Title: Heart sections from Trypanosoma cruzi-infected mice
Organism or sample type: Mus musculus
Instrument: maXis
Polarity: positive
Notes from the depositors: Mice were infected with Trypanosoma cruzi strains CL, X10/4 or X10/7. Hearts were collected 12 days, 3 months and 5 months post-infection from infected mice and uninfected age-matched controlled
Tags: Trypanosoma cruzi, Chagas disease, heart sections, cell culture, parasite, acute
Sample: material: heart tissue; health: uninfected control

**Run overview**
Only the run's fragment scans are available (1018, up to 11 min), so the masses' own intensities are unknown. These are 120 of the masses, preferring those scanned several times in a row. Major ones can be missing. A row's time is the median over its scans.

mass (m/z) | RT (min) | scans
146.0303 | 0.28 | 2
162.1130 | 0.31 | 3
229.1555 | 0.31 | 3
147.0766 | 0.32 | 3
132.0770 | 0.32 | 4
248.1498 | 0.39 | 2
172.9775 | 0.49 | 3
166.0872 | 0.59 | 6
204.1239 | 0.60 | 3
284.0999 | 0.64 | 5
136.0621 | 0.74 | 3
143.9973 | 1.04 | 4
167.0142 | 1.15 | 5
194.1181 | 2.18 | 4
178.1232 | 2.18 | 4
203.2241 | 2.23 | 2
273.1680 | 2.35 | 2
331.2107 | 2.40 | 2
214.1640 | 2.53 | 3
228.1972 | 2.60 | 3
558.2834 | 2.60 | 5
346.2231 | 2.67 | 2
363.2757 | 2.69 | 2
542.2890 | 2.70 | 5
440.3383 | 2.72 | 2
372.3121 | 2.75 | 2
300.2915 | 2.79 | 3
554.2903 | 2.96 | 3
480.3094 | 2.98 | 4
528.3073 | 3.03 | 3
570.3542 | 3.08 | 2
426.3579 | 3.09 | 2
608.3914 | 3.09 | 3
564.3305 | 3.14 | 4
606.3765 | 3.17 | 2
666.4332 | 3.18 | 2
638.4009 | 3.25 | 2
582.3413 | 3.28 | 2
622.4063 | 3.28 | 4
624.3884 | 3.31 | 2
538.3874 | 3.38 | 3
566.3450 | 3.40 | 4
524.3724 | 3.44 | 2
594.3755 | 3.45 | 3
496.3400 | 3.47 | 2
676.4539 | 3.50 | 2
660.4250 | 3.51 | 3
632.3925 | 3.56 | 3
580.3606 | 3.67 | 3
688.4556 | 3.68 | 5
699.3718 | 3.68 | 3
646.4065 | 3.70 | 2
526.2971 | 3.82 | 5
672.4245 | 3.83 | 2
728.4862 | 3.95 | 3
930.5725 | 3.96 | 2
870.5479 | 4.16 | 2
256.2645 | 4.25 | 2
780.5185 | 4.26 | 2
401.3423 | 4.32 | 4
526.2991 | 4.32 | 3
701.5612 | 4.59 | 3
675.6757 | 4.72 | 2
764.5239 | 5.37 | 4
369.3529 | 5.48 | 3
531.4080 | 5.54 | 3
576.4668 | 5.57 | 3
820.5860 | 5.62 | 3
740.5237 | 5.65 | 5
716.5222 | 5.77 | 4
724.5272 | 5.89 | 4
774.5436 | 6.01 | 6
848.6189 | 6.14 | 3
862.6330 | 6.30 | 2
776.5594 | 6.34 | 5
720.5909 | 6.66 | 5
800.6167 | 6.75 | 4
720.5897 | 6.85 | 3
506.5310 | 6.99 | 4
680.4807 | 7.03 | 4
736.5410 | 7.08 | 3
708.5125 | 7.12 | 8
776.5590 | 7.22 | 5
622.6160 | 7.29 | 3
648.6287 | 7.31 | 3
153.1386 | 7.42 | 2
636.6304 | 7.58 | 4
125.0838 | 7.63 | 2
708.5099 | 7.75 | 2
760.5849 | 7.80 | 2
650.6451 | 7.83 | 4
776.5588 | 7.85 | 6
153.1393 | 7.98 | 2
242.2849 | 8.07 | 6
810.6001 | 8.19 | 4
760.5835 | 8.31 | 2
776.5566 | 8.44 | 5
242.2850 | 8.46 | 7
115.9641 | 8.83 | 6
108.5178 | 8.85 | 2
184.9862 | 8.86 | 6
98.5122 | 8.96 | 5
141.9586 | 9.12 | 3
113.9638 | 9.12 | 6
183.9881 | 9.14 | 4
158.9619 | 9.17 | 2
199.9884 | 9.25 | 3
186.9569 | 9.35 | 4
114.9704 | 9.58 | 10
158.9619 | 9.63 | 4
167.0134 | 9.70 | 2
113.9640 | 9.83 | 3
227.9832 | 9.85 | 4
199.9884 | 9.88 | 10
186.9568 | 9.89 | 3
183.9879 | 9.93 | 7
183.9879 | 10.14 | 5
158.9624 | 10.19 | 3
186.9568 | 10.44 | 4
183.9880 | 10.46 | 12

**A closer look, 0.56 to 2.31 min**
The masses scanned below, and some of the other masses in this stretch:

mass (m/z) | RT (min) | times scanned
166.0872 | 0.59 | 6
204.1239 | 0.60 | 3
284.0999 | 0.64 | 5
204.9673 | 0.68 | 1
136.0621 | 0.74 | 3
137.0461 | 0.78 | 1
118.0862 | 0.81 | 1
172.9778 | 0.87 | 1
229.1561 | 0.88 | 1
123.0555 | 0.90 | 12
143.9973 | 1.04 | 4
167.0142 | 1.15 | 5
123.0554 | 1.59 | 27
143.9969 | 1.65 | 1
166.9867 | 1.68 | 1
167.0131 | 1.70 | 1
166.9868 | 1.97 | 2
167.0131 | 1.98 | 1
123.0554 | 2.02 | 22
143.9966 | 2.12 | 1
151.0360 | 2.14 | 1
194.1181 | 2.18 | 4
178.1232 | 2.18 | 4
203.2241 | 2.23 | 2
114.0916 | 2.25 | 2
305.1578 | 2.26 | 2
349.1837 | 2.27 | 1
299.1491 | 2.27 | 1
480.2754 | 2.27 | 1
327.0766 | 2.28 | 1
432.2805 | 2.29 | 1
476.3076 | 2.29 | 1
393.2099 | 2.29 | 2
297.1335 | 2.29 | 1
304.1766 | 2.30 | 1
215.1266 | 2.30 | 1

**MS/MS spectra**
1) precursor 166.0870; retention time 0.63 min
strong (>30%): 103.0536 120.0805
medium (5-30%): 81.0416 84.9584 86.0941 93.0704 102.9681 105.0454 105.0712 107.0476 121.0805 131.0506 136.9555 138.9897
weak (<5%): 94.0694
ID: [M+H]+ of C9H11NO2, probably Phenylalanine, NC(Cc1ccccc1)C(=O)O. This scan alone may not settle the call.
Peak assignments: 93.0704 = C7H9+ (*Cc1ccccc1); 103.0536 = C8H7+ loss of CH5NO2; 120.0805 = C8H10N+ phenylalanine immonium
Candidates for C9H11NO2 [M+H]+, with the chance of each: Phenylalanine, NC(Cc1ccccc1)C(=O)O: 0.73; none of these: 0.27

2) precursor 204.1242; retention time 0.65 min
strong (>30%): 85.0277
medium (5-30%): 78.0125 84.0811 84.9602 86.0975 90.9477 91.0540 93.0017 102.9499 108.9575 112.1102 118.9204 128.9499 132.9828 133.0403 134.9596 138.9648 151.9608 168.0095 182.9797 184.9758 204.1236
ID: Composition C9H18NO4+; not identified further. This scan alone may not settle the call.
Peak assignments: 84.0811 = C5H10N+; 85.0277 = C4H5O2+; 91.0540 = C7H7+; 204.1236 = C9H18NO4+ precursor

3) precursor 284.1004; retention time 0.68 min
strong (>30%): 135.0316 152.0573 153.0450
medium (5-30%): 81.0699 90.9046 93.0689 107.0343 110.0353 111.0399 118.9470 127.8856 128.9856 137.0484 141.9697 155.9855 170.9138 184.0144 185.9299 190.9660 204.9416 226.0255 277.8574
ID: Likely formula C10H13N5O5 ([M+H]+, ion C10H14N5O5+). Class: Purine nucleosides.
Peak assignments: 81.0699 = C6H9+; 93.0689 = C7H9+; 110.0353 = C4H4N3O+; 135.0316 = C7H5NO2+•
Candidates for C10H13N5O5 [M+H]+, with the chance of each: Guanosine, Nc1nc2c(ncn2C2OC(CO)C(O)C2O)c(=O)[nH]1: 0.35; none of these: 0.65

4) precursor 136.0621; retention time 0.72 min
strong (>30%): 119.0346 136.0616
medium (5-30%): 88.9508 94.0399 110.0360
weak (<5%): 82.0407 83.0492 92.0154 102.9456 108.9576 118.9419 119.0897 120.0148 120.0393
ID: Composition C5H6N5+; not identified further. Class: Imidazopyrimidines. This scan alone may not settle the call.
Peak assignments: 82.0407 = C3H4N3+ loss of C2H2N2; 94.0399 = C4H4N3+ loss of CH2N2; 119.0346 = C5H3N4+ loss of NH3; 136.0616 = C5H6N5+ precursor

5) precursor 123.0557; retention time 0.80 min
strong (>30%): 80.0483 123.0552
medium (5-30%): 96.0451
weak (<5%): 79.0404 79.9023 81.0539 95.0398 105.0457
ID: [M+H]+ of C6H6N2O, probably Nicotinamide, NC(=O)c1cccnc1. Class: Pyridines and derivatives.
Peak assignments: 80.0483 = C5H6N+ loss of HNCO; 96.0451 = C5H6NO+ loss of HCN; 105.0457 = C6H5N2+ loss of H2O; 123.0552 = C6H7N2O+ precursor
Candidates for C6H6N2O [M+H]+, with the chance of each: Nicotinamide, NC(=O)c1cccnc1: 0.89; none of these: 0.11

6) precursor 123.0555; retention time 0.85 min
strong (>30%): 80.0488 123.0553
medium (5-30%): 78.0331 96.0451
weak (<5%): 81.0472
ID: [M+H]+ of C6H6N2O, probably Nicotinamide, NC(=O)c1cccnc1. Class: Pyridines and derivatives.
Peak assignments: 78.0331 = C5H4N+ loss of CH3NO; 80.0488 = C5H6N+ loss of HNCO; 96.0451 = C5H6NO+ loss of HCN; 123.0553 = C6H7N2O+ precursor
Candidates for C6H6N2O [M+H]+, with the chance of each: Nicotinamide, NC(=O)c1cccnc1: 0.89; none of these: 0.11

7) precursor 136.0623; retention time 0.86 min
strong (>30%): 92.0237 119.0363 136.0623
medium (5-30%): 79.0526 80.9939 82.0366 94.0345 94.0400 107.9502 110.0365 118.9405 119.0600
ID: Composition C5H6N5+; not identified further.

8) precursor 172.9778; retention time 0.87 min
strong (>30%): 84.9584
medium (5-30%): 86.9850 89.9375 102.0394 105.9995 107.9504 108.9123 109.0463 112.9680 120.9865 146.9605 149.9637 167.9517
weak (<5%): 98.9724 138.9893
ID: Likely inorganic or metal-containing ion. This scan alone may not settle the call.

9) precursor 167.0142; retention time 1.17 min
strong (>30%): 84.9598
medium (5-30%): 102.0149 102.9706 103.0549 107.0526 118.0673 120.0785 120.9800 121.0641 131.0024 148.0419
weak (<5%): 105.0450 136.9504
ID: Likely inorganic or metal-containing ion.

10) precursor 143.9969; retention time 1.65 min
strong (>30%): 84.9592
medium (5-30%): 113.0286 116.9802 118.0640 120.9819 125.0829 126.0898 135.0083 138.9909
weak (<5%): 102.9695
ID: Likely inorganic or metal-containing ion.

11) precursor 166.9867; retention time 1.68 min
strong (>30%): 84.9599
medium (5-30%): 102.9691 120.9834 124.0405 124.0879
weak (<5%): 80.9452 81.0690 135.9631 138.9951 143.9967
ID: Likely inorganic or metal-containing ion.

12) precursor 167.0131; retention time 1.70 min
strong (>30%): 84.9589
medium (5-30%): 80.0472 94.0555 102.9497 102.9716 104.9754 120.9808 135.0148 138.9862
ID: Likely inorganic or metal-containing ion.

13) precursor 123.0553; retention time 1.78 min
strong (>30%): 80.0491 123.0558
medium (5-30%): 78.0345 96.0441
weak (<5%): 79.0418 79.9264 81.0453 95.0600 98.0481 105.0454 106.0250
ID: [M+H]+ of C6H6N2O, probably Nicotinamide, NC(=O)c1cccnc1. Class: Pyridines and derivatives.
Peak assignments: 78.0345 = C5H4N+ loss of CH3NO; 80.0491 = C5H6N+ loss of HNCO; 81.0453 = C4H5N2+ loss of C2H2O; 96.0441 = C5H6NO+ loss of HCN; 105.0454 = C6H5N2+ loss of H2O; 123.0558 = C6H7N2O+ precursor
Candidates for C6H6N2O [M+H]+, with the chance of each: Nicotinamide, NC(=O)c1cccnc1: 0.89; none of these: 0.11

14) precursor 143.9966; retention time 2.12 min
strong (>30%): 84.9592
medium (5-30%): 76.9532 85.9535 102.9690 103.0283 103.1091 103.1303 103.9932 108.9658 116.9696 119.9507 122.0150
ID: Likely inorganic or metal-containing ion. This scan alone may not settle the call.

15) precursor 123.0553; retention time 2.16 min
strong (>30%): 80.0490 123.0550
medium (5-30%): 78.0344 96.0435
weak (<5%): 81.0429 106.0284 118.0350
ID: [M+H]+ of C6H6N2O, probably Nicotinamide, NC(=O)c1cccnc1. Class: Pyridines and derivatives.
Peak assignments: 78.0344 = C5H4N+ loss of CH3NO; 80.0490 = C5H6N+ loss of HNCO; 96.0435 = C5H6NO+ loss of HCN; 106.0284 = C6H4NO+ loss of NH3; 123.0550 = C6H7N2O+ precursor
Candidates for C6H6N2O [M+H]+, with the chance of each: Nicotinamide, NC(=O)c1cccnc1: 0.90; none of these: 0.10

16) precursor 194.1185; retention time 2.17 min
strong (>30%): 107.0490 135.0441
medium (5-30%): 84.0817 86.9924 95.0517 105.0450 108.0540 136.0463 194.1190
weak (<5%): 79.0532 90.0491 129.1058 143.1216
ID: Composition C11H16NO2+; not identified further. This scan alone may not settle the call.
Peak assignments: 79.0532 = C6H7+; 84.0817 = C5H10N+; 107.0490 = C7H7O+ loss of C4H9NO; 135.0441 = C8H7O2+ loss of C3H9N; 194.1190 = C11H16NO2+ precursor

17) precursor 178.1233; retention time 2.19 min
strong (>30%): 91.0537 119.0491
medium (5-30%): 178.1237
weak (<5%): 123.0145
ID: Composition C11H16NO+; not identified further. This scan alone may not settle the call.
Peak assignments: 91.0537 = C7H7+ loss of C4H9NO; 119.0491 = C8H7O+ loss of C3H9N; 178.1237 = C11H16NO+ precursor
Candidates for C11H16NO [M]+, with the chance of each: (2-formylphenyl)methyl-trimethylazanium, C[N+](C)(C)Cc1ccccc1C=O: 0.16; trimethyl(phenacyl)azanium, C[N+](C)(C)CC(=O)c1ccccc1: 0.14; trimethyl-(4-methylbenzoyl)azanium, Cc1ccc(C(=O)[N+](C)(C)C)cc1: 0.09; none of these: 0.61

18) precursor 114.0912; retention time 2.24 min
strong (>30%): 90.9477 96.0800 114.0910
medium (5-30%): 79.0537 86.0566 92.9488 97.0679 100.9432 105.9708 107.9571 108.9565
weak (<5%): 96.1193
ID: Composition C6H12NO+; not identified further. This scan alone may not settle the call.

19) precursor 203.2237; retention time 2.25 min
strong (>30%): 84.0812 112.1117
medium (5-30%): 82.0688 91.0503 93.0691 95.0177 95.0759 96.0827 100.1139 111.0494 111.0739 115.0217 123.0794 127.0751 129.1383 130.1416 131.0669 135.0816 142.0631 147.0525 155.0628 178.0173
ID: [M+H]+ of C10H26N4; best candidate, uncertain: Spermine, NCCCNCCCCNCCCN. Class: Organonitrogen compounds.
Peak assignments: 84.0812 = C5H10N+; 93.0691 = C7H9+; 129.1383 = C7H17N2+ loss of C3H10N2
Candidates for C10H26N4 [M+H]+, with the chance of each: Spermine, NCCCNCCCCNCCCN: 0.58; Thermospermine, NCCCCNCCCNCCCN: 0.08; none of these: 0.34

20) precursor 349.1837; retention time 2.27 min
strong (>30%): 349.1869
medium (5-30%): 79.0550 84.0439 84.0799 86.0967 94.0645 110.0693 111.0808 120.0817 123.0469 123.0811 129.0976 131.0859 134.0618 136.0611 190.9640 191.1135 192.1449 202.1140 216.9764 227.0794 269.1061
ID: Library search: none. Formula: undetermined. Fragments with one fitting formula: 131.0859 C10H11+, 123.0811 C8H11O+, 111.0808 C7H11O+, 94.0645 C6H8N+, 86.0967 C5H12N+, 84.0799 C5H10N+, 84.0439 C4H6NO+, 79.0550 C6H7+. Possible markers: 86.0967 (leucine or isoleucine immonium), 84.0799 (lysine or pipecolate immonium), 84.0439 (glutamate or glutamine fragment).

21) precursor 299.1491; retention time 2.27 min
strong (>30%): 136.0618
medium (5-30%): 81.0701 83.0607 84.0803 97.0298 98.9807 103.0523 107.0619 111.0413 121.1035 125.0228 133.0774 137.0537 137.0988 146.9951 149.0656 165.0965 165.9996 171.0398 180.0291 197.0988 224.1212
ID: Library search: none. Formula: undetermined. Fragments with one fitting formula: 84.0803 C5H10N+, 83.0607 C4H7N2+, 81.0701 C6H9+. Possible markers: 84.0803 (lysine or pipecolate immonium).

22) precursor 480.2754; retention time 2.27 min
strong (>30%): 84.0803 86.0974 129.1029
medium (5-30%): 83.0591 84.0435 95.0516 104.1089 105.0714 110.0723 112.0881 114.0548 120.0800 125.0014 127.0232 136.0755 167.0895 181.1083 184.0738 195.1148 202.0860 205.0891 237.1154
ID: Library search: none. Formula: undetermined. Fragments with one fitting formula: 129.1029 C6H13N2O+, 120.0800 C8H10N+, 114.0548 C5H8NO2+, 86.0974 C5H12N+, 84.0803 C5H10N+. Possible markers: 84.0803 (lysine or pipecolate immonium).

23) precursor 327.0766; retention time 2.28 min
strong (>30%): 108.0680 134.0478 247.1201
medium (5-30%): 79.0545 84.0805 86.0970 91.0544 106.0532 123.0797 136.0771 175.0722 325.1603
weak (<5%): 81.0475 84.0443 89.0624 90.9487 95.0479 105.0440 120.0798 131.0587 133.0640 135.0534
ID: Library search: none. Formula: undetermined. Precursor loses SO3 to 247.1201. Fragments with one fitting formula: 91.0544 C7H7+, 86.0970 C5H12N+, 84.0805 C5H10N+, 79.0545 C6H7+.

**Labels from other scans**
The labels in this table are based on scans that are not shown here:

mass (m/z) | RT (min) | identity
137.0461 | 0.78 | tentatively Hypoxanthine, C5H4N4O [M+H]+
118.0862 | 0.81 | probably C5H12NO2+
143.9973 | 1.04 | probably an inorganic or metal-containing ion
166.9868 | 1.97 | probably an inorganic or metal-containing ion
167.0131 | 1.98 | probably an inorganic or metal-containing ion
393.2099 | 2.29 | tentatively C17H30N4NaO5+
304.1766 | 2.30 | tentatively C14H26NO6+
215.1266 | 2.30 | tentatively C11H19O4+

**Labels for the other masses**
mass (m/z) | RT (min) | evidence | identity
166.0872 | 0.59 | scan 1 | likely Phenylalanine, C9H11NO2 [M+H]+
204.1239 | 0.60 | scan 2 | probably C9H18NO4+
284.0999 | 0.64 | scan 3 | probably C10H13N5O5 [M+H]+
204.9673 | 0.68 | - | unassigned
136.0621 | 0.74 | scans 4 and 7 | probably C5H6N5+
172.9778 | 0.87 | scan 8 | probably an inorganic or metal-containing ion
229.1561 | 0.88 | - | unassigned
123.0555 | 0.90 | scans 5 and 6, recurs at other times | likely Nicotinamide, C6H6N2O [M+H]+ (perhaps background, or a peak's tail)
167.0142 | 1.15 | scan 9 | probably an inorganic or metal-containing ion
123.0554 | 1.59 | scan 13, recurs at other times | likely Nicotinamide, C6H6N2O [M+H]+ (perhaps background, or a peak's tail)
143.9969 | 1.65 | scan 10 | probably an inorganic or metal-containing ion
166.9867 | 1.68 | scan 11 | probably an inorganic or metal-containing ion
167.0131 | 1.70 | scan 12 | probably an inorganic or metal-containing ion
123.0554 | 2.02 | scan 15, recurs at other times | likely Nicotinamide, C6H6N2O [M+H]+ (perhaps background, or a peak's tail)
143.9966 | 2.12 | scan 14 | probably an inorganic or metal-containing ion
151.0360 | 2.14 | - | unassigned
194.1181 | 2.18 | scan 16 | probably C11H16NO2+
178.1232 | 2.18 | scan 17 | probably C11H16NO+
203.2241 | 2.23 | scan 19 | tentatively Spermine, C10H26N4 [M+H]+
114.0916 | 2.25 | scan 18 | probably C6H12NO+
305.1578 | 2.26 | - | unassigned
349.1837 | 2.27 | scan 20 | unassigned
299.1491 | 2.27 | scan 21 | unassigned
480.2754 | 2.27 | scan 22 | unassigned
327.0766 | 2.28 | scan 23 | unassigned
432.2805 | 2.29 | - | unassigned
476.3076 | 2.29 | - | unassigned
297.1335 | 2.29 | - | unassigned